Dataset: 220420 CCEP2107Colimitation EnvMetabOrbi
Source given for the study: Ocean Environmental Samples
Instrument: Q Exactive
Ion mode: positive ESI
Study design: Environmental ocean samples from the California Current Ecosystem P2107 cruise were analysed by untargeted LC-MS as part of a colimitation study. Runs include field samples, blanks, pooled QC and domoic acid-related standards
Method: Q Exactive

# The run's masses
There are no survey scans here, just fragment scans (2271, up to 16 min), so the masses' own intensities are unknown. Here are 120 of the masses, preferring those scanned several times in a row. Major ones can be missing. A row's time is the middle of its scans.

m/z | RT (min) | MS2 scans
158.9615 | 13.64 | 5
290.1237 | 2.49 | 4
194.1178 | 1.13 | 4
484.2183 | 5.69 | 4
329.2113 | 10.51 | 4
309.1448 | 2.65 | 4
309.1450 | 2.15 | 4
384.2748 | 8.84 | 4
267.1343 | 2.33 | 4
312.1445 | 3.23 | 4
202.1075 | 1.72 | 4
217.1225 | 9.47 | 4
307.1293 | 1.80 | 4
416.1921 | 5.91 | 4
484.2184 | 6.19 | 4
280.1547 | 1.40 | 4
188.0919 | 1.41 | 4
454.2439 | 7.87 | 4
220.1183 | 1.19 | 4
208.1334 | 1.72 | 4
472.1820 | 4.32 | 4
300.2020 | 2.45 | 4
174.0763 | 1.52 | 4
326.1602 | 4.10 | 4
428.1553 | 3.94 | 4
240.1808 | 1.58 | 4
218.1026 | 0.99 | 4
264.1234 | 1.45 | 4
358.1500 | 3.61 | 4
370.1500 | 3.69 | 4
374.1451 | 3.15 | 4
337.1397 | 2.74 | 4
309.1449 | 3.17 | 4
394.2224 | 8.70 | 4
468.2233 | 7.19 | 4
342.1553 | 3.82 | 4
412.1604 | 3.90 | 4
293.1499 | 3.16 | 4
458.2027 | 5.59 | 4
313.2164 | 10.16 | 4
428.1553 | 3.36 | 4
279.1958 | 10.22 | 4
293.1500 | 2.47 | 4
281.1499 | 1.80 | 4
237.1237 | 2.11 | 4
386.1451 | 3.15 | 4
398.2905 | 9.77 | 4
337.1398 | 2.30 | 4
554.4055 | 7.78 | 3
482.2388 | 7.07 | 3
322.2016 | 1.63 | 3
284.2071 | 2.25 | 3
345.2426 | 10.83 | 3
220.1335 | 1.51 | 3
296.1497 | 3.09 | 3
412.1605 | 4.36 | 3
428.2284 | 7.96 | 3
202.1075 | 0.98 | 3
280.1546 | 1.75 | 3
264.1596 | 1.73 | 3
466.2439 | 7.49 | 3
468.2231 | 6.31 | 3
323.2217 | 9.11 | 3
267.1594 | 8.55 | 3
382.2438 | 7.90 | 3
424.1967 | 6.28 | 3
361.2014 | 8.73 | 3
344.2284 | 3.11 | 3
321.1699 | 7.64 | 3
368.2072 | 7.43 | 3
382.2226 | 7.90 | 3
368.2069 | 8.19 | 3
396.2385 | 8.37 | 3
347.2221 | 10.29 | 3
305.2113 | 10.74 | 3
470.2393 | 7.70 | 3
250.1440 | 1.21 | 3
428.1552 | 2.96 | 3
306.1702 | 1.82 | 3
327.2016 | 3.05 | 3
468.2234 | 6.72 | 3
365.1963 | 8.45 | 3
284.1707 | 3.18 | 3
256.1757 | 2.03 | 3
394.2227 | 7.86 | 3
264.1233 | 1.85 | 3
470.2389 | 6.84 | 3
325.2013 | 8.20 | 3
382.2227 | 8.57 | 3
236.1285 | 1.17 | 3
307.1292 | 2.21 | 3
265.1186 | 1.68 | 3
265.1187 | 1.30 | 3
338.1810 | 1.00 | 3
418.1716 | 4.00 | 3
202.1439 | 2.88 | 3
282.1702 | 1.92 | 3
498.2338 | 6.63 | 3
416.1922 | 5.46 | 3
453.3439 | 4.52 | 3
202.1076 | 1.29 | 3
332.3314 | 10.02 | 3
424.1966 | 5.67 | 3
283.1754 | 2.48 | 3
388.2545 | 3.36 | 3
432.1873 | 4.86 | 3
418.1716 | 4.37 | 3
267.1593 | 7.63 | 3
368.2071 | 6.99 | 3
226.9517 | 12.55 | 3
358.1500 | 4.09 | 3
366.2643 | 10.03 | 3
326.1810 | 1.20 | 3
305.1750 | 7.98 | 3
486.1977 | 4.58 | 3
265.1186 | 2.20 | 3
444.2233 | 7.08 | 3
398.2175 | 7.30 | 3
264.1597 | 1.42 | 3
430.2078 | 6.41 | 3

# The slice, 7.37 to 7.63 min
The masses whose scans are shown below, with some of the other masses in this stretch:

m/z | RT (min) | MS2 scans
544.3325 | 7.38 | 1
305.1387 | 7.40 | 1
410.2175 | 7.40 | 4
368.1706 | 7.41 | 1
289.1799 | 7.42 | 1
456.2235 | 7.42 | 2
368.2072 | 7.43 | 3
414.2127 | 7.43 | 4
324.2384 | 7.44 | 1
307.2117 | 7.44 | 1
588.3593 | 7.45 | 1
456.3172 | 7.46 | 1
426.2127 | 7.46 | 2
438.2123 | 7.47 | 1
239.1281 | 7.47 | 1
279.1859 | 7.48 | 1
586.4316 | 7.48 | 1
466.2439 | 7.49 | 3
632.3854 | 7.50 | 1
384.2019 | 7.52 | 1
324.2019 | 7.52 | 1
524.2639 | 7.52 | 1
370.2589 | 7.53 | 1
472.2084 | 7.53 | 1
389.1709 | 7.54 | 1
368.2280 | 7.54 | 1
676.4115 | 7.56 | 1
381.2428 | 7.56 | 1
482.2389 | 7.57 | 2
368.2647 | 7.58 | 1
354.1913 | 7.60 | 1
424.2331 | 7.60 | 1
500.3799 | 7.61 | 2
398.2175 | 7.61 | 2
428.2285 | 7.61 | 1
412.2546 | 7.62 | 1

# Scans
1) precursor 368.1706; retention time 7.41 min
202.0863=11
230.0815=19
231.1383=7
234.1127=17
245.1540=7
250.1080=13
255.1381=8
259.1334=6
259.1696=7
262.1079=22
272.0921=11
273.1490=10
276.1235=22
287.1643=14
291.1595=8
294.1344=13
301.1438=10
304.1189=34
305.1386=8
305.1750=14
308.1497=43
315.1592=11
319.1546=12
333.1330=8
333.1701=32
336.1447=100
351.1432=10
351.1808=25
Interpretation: C18H26NO7+; most likely C18H25NO7 as [M+H]+. No structure assigned.
Peak formulas, by exact mass: 351.1432 C18H23O7+ (loss of NH3); 336.1447 C17H22NO6+ (loss of CH4O); 333.1330 C18H21O6+ (loss of H2O + NH3); 308.1497 C16H22NO5+ (loss of C2H4O2); 305.1386 C17H21O5+ (loss of CH5NO2); 304.1189 C16H18NO5+; 294.1344 C15H20NO5+ (loss of C3H6O2); 291.1595 C17H23O4+ (loss of CH3NO3); 276.1235 C15H18NO4+ (loss of C3H8O3); 273.1490 C17H21O3+ (loss of CH5NO4); 272.0921 C15H14NO4+; 262.1079 C14H16NO4+; 259.1696 C17H23O2+; 259.1334 C16H19O3+; 255.1381 C17H19O2+; 250.1080 C13H16NO4+; 245.1540 C16H21O2+; 234.1127 C13H16NO3+; 231.1383 C15H19O2+; 202.0863 C12H12NO2+

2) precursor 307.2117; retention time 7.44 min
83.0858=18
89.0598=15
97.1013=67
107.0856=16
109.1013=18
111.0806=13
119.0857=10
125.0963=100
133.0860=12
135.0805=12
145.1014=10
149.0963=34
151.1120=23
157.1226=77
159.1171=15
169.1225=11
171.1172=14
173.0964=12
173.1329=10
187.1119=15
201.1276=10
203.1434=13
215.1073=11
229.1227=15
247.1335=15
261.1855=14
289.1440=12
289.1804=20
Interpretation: C15H31O6+; most likely C15H30O6 as [M+H]+. No structure assigned.
Peak formulas, by exact mass: 203.1434 C14H19O+; 173.1329 C13H17+; 159.1171 C12H15+; 157.1226 C9H17O2+; 151.1120 C10H15O+; 149.0963 C10H13O+; 145.1014 C11H13+; 135.0805 C9H11O+; 133.0860 C6H13O3+; 125.0963 C8H13O+; 119.0857 C9H11+; 111.0806 C7H11O+; 109.1013 C8H13+; 107.0856 C8H11+; 97.1013 C7H13+; 89.0598 C4H9O2+; 83.0858 C6H11+

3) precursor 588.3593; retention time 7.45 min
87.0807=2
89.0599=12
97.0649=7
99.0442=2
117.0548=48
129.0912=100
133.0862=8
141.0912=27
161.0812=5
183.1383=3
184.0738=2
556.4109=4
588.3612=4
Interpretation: C26H54NO13+; most likely C26H50O13 as [M+NH4]+. No structure assigned.
Peak formulas, by exact mass: 588.3612 C26H54NO13+ (precursor); 161.0812 C7H13O4+; 141.0912 C8H13O2+; 133.0862 C6H13O3+; 129.0912 C7H13O2+; 117.0548 C5H9O3+; 97.0649 C6H9O+; 89.0599 C4H9O2+

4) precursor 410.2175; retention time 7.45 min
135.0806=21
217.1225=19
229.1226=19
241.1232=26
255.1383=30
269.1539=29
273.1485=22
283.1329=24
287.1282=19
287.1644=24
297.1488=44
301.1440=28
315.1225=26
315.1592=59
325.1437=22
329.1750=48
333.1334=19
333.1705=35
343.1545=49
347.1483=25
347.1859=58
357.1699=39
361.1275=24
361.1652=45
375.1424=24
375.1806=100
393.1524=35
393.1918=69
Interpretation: C21H32NO7+; most likely C21H28O7 as [M+NH4]+. No structure assigned.
Peak formulas, by exact mass: 393.1918 C21H29O7+ (loss of NH3); 375.1806 C21H27O6+ (loss of H2O + NH3); 361.1652 C20H25O6+; 357.1699 C21H25O5+ (loss of 2 H2O + NH3); 347.1859 C20H27O5+ (loss of CH5NO2); 343.1545 C20H23O5+; 333.1705 C19H25O5+ (loss of C2H7NO2); 333.1334 C18H21O6+; 329.1750 C20H25O4+; 325.1437 C20H21O4+; 315.1592 C19H23O4+; 315.1225 C18H19O5+; 301.1440 C18H21O4+; 297.1488 C19H21O3+; 287.1644 C18H23O3+; 283.1329 C18H19O3+; 273.1485 C17H21O3+; 269.1539 C18H21O2+; 229.1226 C15H17O2+; 217.1225 C14H17O2+; 135.0806 C9H11O+

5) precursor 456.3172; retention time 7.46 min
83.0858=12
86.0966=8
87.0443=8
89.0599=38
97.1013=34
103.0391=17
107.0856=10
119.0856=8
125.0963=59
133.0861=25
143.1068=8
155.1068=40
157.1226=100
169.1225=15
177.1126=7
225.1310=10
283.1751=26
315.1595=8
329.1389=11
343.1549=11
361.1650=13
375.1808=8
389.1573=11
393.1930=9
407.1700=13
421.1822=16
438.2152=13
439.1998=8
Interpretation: C21H46NO9+; most likely C21H42O9 as [M+NH4]+. No structure assigned.
Peak formulas, by exact mass: 283.1751 C12H27O7+; 177.1126 C8H17O4+; 169.1225 C10H17O2+; 157.1226 C9H17O2+; 155.1068 C9H15O2+; 143.1068 C8H15O2+; 133.0861 C6H13O3+; 125.0963 C8H13O+; 119.0856 C9H11+; 107.0856 C8H11+; 103.0391 C4H7O3+; 97.1013 C7H13+; 89.0599 C4H9O2+; 87.0443 C4H7O2+; 83.0858 C6H11+

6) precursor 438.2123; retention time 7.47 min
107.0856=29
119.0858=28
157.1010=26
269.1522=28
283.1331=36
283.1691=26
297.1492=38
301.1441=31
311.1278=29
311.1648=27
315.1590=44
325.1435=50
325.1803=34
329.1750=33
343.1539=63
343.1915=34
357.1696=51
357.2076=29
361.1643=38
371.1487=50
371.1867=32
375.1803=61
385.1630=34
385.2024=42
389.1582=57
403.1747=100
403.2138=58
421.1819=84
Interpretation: C22H32NO8+; most likely C22H28O8 as [M+NH4]+. No structure assigned.
Peak formulas, by exact mass: 403.1747 C22H27O7+ (loss of H2O + NH3); 375.1803 C21H27O6+ (loss of CH5NO2); 371.1487 C21H23O6+; 361.1643 C20H25O6+ (loss of C2H7NO2); 357.1696 C21H25O5+; 343.1915 C21H27O4+ (loss of CH5NO4); 343.1539 C20H23O5+; 329.1750 C20H25O4+; 325.1803 C21H25O3+; 325.1435 C20H21O4+; 315.1590 C19H23O4+; 311.1648 C20H23O3+; 311.1278 C19H19O4+; 301.1441 C18H21O4+; 297.1492 C19H21O3+; 283.1691 C19H23O2+; 157.1010 C12H13+; 119.0858 C9H11+; 107.0856 C8H11+

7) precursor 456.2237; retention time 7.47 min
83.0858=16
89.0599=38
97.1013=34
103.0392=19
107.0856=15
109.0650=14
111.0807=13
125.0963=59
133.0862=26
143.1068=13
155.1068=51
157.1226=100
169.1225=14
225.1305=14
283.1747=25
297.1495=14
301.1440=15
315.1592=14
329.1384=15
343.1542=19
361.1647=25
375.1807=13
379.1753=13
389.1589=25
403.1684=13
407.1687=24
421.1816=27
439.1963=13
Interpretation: C22H34NO9+; most likely C22H30O9 as [M+NH4]+. No structure assigned.
Peak formulas, by exact mass: 439.1963 C22H31O9+ (loss of NH3); 389.1589 C21H25O7+; 379.1753 C20H27O7+ (loss of C2H7NO2); 375.1807 C21H27O6+; 361.1647 C20H25O6+; 343.1542 C20H23O5+; 329.1384 C19H21O5+; 315.1592 C19H23O4+; 297.1495 C19H21O3+; 283.1747 C12H27O7+; 169.1225 C10H17O2+; 157.1226 C9H17O2+; 155.1068 C9H15O2+; 143.1068 C8H15O2+; 133.0862 C6H13O3+; 125.0963 C8H13O+; 111.0807 C7H11O+; 109.0650 C7H9O+; 107.0856 C8H11+; 103.0392 C4H7O3+; 97.1013 C7H13+; 89.0599 C4H9O2+; 83.0858 C6H11+

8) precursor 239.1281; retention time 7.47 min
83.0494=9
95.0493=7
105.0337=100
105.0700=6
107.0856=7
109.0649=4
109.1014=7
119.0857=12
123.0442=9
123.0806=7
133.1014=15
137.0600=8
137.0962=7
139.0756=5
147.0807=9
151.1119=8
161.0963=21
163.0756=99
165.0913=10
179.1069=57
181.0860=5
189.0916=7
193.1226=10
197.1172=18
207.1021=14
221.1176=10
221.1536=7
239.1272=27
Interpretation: C13H19O4+; most likely C13H18O4 as [M+H]+. No structure assigned.
Peak formulas, by exact mass: 239.1272 C13H19O4+ (precursor); 221.1176 C13H17O3+ (loss of H2O); 207.1021 C12H15O3+ (loss of CH4O); 197.1172 C11H17O3+ (loss of C2H2O); 193.1226 C12H17O2+ (loss of CH2O2); 189.0916 C12H13O2+; 181.0860 C10H13O3+ (loss of C3H6O); 179.1069 C11H15O2+ (loss of C2H4O2); 165.0913 C10H13O2+ (loss of C3H6O2); 163.0756 C10H11O2+ (loss of C3H8O2); 161.0963 C11H13O+ (loss of C2H6O3); 151.1119 C10H15O+ (loss of C3H4O3); 147.0807 C10H11O+ (loss of C3H8O3); 139.0756 C8H11O2+; 137.0962 C9H13O+; 137.0600 C8H9O2+; 133.1014 C10H13+; 123.0806 C8H11O+; 123.0442 C7H7O2+; 119.0857 C9H11+; 109.1014 C8H13+; 109.0649 C7H9O+; 107.0856 C8H11+; 105.0700 C8H9+; 105.0337 C7H5O+; 95.0493 C6H7O+; 83.0494 C5H7O+

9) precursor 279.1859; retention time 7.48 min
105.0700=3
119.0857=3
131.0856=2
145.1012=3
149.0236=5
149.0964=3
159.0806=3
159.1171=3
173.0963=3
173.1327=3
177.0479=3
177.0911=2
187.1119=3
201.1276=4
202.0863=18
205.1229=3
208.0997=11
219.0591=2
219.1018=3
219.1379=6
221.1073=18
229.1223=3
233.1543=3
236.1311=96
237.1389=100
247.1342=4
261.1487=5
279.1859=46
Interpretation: C19H23N2+; most likely C19H22N2 as [M+H]+. No structure assigned.
Peak formulas, by exact mass: 279.1859 C19H23N2+ (precursor); 237.1389 C16H17N2+ (loss of C3H6); 236.1311 C16H16N2+•; 221.1073 C15H13N2+ (loss of C4H10); 208.0997 C14H12N2+•
Possible structures for C19H22N2 [M+H]+ (probability): CCN(c1ccc(-c2cc3ccccc3[nH]2)cc1)C(C)C (in silico), p=10%; none of these, p=90%

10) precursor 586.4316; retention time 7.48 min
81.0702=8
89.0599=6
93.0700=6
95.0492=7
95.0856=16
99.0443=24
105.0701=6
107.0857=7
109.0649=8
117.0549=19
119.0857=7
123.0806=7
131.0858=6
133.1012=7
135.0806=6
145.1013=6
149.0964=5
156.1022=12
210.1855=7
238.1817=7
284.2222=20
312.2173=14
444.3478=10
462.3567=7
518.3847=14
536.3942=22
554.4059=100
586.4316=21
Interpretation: C32H60NO8+; most likely C32H59NO8 as [M+H]+. No structure assigned.
Peak formulas, by exact mass: 586.4316 C32H60NO8+ (precursor); 554.4059 C31H56NO7+ (loss of CH4O); 536.3942 C31H54NO6+; 518.3847 C31H52NO5+; 312.2173 C17H30NO4+; 284.2222 C16H30NO3+; 210.1855 C13H24NO+; 156.1022 C8H14NO2+; 149.0964 C10H13O+; 145.1013 C11H13+; 135.0806 C9H11O+; 133.1012 C10H13+; 131.0858 C10H11+; 123.0806 C8H11O+; 119.0857 C9H11+; 117.0549 C5H9O3+; 109.0649 C7H9O+; 107.0857 C8H11+; 105.0701 C8H9+; 99.0443 C5H7O2+; 95.0856 C7H11+; 95.0492 C6H7O+; 93.0700 C7H9+; 81.0702 C6H9+

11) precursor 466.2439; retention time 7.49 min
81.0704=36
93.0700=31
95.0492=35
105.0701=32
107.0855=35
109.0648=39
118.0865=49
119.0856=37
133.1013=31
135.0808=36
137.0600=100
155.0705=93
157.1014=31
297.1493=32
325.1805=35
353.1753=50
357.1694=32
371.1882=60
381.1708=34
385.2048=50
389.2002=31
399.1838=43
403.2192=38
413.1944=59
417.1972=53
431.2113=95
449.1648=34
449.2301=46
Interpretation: The ion is C24H36NO8+.
Peak formulas, by exact mass: 381.1708 C23H25O5+; 357.1694 C21H25O5+; 353.1753 C22H25O4+; 325.1805 C21H25O3+; 157.1014 C12H13+; 155.0705 C8H11O3+; 137.0600 C8H9O2+; 135.0808 C9H11O+; 133.1013 C10H13+; 119.0856 C9H11+; 109.0648 C7H9O+; 107.0855 C8H11+; 105.0701 C8H9+; 95.0492 C6H7O+; 93.0700 C7H9+; 81.0704 C6H9+

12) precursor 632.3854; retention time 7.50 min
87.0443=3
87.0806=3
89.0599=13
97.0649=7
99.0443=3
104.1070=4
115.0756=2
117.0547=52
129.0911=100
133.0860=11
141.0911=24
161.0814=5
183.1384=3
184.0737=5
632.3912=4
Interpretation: C28H58NO14+; most likely C28H54O14 as [M+NH4]+. No structure assigned.
Peak formulas, by exact mass: 632.3912 C28H58NO14+ (precursor); 161.0814 C7H13O4+; 141.0911 C8H13O2+; 133.0860 C6H13O3+; 129.0911 C7H13O2+; 117.0547 C5H9O3+; 97.0649 C6H9O+; 89.0599 C4H9O2+

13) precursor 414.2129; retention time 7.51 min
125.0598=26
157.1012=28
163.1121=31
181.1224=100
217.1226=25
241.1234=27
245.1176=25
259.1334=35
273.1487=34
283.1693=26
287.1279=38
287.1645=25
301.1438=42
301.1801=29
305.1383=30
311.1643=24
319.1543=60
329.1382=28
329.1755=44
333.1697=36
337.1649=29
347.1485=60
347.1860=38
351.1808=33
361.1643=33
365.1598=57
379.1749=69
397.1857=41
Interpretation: C20H32NO8+; most likely C20H28O8 as [M+NH4]+. No structure assigned.
Peak formulas, by exact mass: 397.1857 C20H29O8+ (loss of NH3); 379.1749 C20H27O7+ (loss of H2O + NH3); 365.1598 C19H25O7+; 361.1643 C20H25O6+ (loss of 2 H2O + NH3); 351.1808 C19H27O6+ (loss of CH5NO2); 347.1485 C19H23O6+; 337.1649 C18H25O6+ (loss of C2H7NO2); 333.1697 C19H25O5+; 329.1382 C19H21O5+; 319.1543 C18H23O5+; 305.1383 C17H21O5+; 301.1801 C19H25O3+; 301.1438 C18H21O4+; 287.1645 C18H23O3+; 287.1279 C17H19O4+; 283.1693 C19H23O2+; 273.1487 C17H21O3+; 217.1226 C14H17O2+; 181.1224 C11H17O2+; 163.1121 C11H15O+; 157.1012 C12H13+; 125.0598 C7H9O2+

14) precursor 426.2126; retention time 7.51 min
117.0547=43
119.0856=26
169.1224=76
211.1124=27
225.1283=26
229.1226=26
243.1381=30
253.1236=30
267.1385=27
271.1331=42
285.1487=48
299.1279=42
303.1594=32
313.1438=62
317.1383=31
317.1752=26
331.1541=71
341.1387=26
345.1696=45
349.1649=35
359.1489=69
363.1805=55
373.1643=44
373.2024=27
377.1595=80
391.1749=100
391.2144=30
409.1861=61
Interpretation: C21H32NO8+; most likely C21H28O8 as [M+NH4]+. No structure assigned.
Peak formulas, by exact mass: 409.1861 C21H29O8+ (loss of NH3); 391.1749 C21H27O7+ (loss of H2O + NH3); 377.1595 C20H25O7+; 373.1643 C21H25O6+ (loss of 2 H2O + NH3); 363.1805 C20H27O6+ (loss of CH5NO2); 359.1489 C20H23O6+; 349.1649 C19H25O6+ (loss of C2H7NO2); 345.1696 C20H25O5+; 341.1387 C20H21O5+; 331.1541 C19H23O5+; 317.1752 C19H25O4+; 317.1383 C18H21O5+; 313.1438 C19H21O4+; 303.1594 C18H23O4+; 299.1279 C18H19O4+; 285.1487 C18H21O3+; 267.1385 C18H19O2+; 243.1381 C16H19O2+; 229.1226 C15H17O2+; 225.1283 C16H17O+; 211.1124 C15H15O+; 169.1224 C10H17O2+; 119.0856 C9H11+; 117.0547 C5H9O3+

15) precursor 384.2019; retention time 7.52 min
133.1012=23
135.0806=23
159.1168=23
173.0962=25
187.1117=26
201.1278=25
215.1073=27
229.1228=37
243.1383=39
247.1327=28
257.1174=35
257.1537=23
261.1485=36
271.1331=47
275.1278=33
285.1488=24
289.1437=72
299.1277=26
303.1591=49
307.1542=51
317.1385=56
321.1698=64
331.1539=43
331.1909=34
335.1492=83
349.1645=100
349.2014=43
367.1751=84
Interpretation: C19H30NO7+; most likely C19H26O7 as [M+NH4]+. No structure assigned.
Peak formulas, by exact mass: 367.1751 C19H27O7+ (loss of NH3); 349.1645 C19H25O6+ (loss of H2O + NH3); 335.1492 C18H23O6+; 331.1539 C19H23O5+ (loss of 2 H2O + NH3); 321.1698 C18H25O5+ (loss of CH5NO2); 317.1385 C18H21O5+; 307.1542 C17H23O5+ (loss of C2H7NO2); 303.1591 C18H23O4+; 299.1277 C18H19O4+; 289.1437 C17H21O4+; 285.1488 C18H21O3+; 275.1278 C16H19O4+; 271.1331 C17H19O3+; 261.1485 C16H21O3+; 257.1537 C17H21O2+; 257.1174 C16H17O3+; 247.1327 C15H19O3+; 243.1383 C16H19O2+; 201.1278 C14H17O+; 187.1117 C13H15O+; 173.0962 C12H13O+; 159.1168 C12H15+; 135.0806 C9H11O+; 133.1012 C10H13+

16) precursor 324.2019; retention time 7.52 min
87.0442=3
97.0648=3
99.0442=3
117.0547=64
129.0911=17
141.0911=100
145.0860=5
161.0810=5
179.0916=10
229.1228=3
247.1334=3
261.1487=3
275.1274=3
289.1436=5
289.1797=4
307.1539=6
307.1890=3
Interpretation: C14H30NO7+; most likely C14H26O7 as [M+NH4]+. No structure assigned.
Peak formulas, by exact mass: 179.0916 C7H15O5+; 161.0810 C7H13O4+; 145.0860 C7H13O3+; 141.0911 C8H13O2+; 129.0911 C7H13O2+; 117.0547 C5H9O3+

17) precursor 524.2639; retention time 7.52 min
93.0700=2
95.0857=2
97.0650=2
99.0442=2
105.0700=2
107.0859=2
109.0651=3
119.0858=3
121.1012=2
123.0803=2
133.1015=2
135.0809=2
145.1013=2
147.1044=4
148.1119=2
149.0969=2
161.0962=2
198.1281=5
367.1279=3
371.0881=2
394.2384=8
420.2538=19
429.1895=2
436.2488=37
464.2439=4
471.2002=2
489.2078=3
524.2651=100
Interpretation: Small ions: 148.1119 C10H14N+, 145.1013 C11H13+, 133.1015 C10H13+, 121.1012 C9H13+, 119.0858 C9H11+, 109.0651 C7H9O+, 107.0859 C8H11+, 105.0700 C8H9+, 99.0442 C5H7O2+, 95.0857 C7H11+, 93.0700 C7H9+. Formula candidates: C30H38NO7+, score 0.17. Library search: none.

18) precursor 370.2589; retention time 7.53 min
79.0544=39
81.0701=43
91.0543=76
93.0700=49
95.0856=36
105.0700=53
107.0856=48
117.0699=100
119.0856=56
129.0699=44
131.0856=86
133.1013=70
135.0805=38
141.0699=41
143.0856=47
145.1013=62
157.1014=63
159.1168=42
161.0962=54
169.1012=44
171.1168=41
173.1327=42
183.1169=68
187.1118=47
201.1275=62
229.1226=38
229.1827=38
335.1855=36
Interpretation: The ion is C20H36NO5+.
Peak formulas, by exact mass: 201.1275 C14H17O+; 187.1118 C13H15O+; 183.1169 C14H15+; 173.1327 C13H17+; 171.1168 C13H15+; 169.1012 C13H13+; 161.0962 C11H13O+; 159.1168 C12H15+; 157.1014 C12H13+; 145.1013 C11H13+; 143.0856 C11H11+; 141.0699 C11H9+; 135.0805 C9H11O+; 133.1013 C10H13+; 131.0856 C10H11+; 129.0699 C10H9+; 119.0856 C9H11+; 117.0699 C9H9+; 107.0856 C8H11+; 105.0700 C8H9+; 95.0856 C7H11+; 93.0700 C7H9+; 91.0543 C7H7+; 81.0701 C6H9+; 79.0544 C6H7+

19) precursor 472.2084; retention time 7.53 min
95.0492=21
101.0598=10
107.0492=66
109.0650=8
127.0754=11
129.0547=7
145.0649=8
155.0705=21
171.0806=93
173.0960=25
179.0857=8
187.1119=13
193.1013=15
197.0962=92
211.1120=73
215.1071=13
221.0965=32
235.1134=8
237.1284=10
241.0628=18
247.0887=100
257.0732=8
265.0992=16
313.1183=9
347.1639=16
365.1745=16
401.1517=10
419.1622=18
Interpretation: Best ion formula, uncertain: C23H35ClNO7+.
Peak formulas, by exact mass: 419.1622 C23H28ClO5+ (loss of 2 H2O + NH3); 401.1517 C23H26ClO4+; 265.0992 C15H18ClO2+; 257.0732 C16H14ClO+; 247.0887 C15H16ClO+; 241.0628 C12H14ClO3+; 237.1284 C17H17O+; 221.0965 C16H13O+; 215.1071 C14H15O2+; 211.1120 C15H15O+; 197.0962 C14H13O+; 193.1013 C15H13+; 187.1119 C13H15O+; 179.0857 C14H11+; 173.0960 C12H13O+; 171.0806 C12H11O+; 155.0705 C8H11O3+; 145.0649 C10H9O+; 129.0547 C6H9O3+; 127.0754 C7H11O2+; 109.0650 C7H9O+; 107.0492 C7H7O+; 101.0598 C5H9O2+; 95.0492 C6H7O+

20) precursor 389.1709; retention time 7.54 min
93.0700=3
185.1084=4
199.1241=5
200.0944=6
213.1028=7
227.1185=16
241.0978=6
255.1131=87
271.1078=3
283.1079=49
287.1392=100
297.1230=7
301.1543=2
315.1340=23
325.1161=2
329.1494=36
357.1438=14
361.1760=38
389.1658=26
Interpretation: C20H25N2O6+; most likely C20H24N2O6 as [M+H]+. No structure assigned.
Peak formulas, by exact mass: 361.1760 C19H25N2O5+ (loss of CO); 329.1494 C18H21N2O4+ (loss of C2H4O2); 315.1340 C17H19N2O4+ (loss of C3H6O2); 297.1230 C17H17N2O3+ (loss of C3H8O3); 287.1392 C16H19N2O3+; 283.1079 C16H15N2O3+; 255.1131 C15H15N2O2+; 241.0978 C14H13N2O2+; 227.1185 C14H15N2O+; 213.1028 C13H13N2O+; 199.1241 C13H15N2+

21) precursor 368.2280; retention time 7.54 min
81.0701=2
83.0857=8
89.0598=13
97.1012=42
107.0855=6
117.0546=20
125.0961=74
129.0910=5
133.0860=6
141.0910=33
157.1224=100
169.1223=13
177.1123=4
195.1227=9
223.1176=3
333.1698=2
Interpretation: C16H34NO8+; most likely C16H30O8 as [M+NH4]+. No structure assigned.
Peak formulas, by exact mass: 195.1227 C8H19O5+; 177.1123 C8H17O4+; 169.1223 C10H17O2+; 157.1224 C9H17O2+; 141.0910 C8H13O2+; 133.0860 C6H13O3+; 129.0910 C7H13O2+; 125.0961 C8H13O+; 117.0546 C5H9O3+; 107.0855 C8H11+; 97.1012 C7H13+; 89.0598 C4H9O2+; 83.0857 C6H11+

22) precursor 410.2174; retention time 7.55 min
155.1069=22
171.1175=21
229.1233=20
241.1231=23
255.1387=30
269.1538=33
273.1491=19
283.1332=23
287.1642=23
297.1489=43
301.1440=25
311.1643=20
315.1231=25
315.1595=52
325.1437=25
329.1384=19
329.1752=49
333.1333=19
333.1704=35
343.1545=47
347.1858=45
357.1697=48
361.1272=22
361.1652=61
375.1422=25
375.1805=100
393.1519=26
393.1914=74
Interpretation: C21H32NO7+; most likely C21H28O7 as [M+NH4]+. No structure assigned.
Peak formulas, by exact mass: 393.1914 C21H29O7+ (loss of NH3); 375.1805 C21H27O6+ (loss of H2O + NH3); 361.1652 C20H25O6+; 357.1697 C21H25O5+ (loss of 2 H2O + NH3); 347.1858 C20H27O5+ (loss of CH5NO2); 343.1545 C20H23O5+; 333.1704 C19H25O5+ (loss of C2H7NO2); 333.1333 C18H21O6+; 329.1752 C20H25O4+; 329.1384 C19H21O5+; 325.1437 C20H21O4+; 315.1595 C19H23O4+; 315.1231 C18H19O5+; 311.1643 C20H23O3+; 301.1440 C18H21O4+; 297.1489 C19H21O3+; 287.1642 C18H23O3+; 283.1332 C18H19O3+; 273.1491 C17H21O3+; 269.1538 C18H21O2+; 229.1233 C15H17O2+; 171.1175 C13H15+; 155.1069 C9H15O2+

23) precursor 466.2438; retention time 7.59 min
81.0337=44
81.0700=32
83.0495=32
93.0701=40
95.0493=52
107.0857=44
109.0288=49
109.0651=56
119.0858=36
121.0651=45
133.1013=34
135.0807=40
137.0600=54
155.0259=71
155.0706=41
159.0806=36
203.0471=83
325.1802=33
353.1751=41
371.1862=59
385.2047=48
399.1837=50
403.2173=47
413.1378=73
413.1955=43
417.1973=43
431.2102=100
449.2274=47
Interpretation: C24H36NO8+; most likely C24H32O8 as [M+NH4]+. No structure assigned.
Peak formulas, by exact mass: 413.1955 C24H29O6+ (loss of 2 H2O + NH3); 371.1862 C22H27O5+; 353.1751 C22H25O4+; 325.1802 C21H25O3+; 159.0806 C11H11O+; 155.0706 C8H11O3+; 137.0600 C8H9O2+; 135.0807 C9H11O+; 133.1013 C10H13+; 121.0651 C8H9O+; 119.0858 C9H11+; 109.0651 C7H9O+; 109.0288 C6H5O2+; 107.0857 C8H11+; 95.0493 C6H7O+; 93.0701 C7H9+; 83.0495 C5H7O+; 81.0700 C6H9+; 81.0337 C5H5O+

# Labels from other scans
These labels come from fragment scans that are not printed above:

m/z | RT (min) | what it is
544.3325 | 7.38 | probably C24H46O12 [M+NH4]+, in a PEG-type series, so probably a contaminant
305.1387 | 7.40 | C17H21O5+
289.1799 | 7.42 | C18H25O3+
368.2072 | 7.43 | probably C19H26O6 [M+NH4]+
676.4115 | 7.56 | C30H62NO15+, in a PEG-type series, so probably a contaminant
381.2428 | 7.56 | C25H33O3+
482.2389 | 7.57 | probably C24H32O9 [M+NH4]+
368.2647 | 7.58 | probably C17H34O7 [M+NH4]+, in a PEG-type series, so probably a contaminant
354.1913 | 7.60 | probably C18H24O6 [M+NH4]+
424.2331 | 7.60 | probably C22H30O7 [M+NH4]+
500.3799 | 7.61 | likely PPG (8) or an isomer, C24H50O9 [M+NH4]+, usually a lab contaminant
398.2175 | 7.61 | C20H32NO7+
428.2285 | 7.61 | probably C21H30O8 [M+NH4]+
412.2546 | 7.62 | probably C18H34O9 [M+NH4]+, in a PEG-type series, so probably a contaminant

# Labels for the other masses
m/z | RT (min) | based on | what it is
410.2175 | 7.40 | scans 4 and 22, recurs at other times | probably C21H28O7 [M+NH4]+ (perhaps background, or a peak's tail)
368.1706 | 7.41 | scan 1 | probably C18H25NO7 [M+H]+
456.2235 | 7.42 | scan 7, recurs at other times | probably C22H30O9 [M+NH4]+ (perhaps background, or a peak's tail)
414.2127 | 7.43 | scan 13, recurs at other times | probably C20H28O8 [M+NH4]+ (perhaps background, or a peak's tail)
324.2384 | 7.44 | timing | probably [M+NH4]+ of the molecule that gives 307.2117 (C15H30O6)
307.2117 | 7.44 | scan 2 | probably C15H30O6 [M+H]+
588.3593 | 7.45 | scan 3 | probably C26H50O13 [M+NH4]+, in a PEG-type series, so probably a contaminant
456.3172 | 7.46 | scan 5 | probably C21H42O9 [M+NH4]+, in a PEG-type series, so probably a contaminant
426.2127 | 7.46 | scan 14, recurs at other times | probably C21H28O8 [M+NH4]+ (perhaps background, or a peak's tail)
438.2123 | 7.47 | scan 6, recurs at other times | probably C22H28O8 [M+NH4]+ (perhaps background, or a peak's tail)
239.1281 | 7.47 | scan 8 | probably C13H18O4 [M+H]+
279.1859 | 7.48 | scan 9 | probably C19H22N2 [M+H]+
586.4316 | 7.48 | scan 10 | probably C32H59NO8 [M+H]+
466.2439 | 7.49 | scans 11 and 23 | probably C24H32O8 [M+NH4]+
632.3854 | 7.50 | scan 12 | probably C28H54O14 [M+NH4]+, in a PEG-type series, so probably a contaminant
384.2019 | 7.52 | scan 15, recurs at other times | probably C19H26O7 [M+NH4]+ (perhaps background, or a peak's tail)
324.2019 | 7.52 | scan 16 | probably C14H26O7 [M+NH4]+, in a PEG-type series, so probably a contaminant
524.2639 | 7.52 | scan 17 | unlabelled
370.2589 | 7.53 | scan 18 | C20H36NO5+
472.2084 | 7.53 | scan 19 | tentatively C23H35ClNO7+
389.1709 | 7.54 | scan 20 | probably C20H24N2O6 [M+H]+
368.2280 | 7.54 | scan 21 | probably C16H30O8 [M+NH4]+, in a PEG-type series, so probably a contaminant

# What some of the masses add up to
- At 7.44 min, 2 masses probably come from one molecule, C15H30O6: 307.2117 [M+H]+ and 324.2384 [M+NH4]+.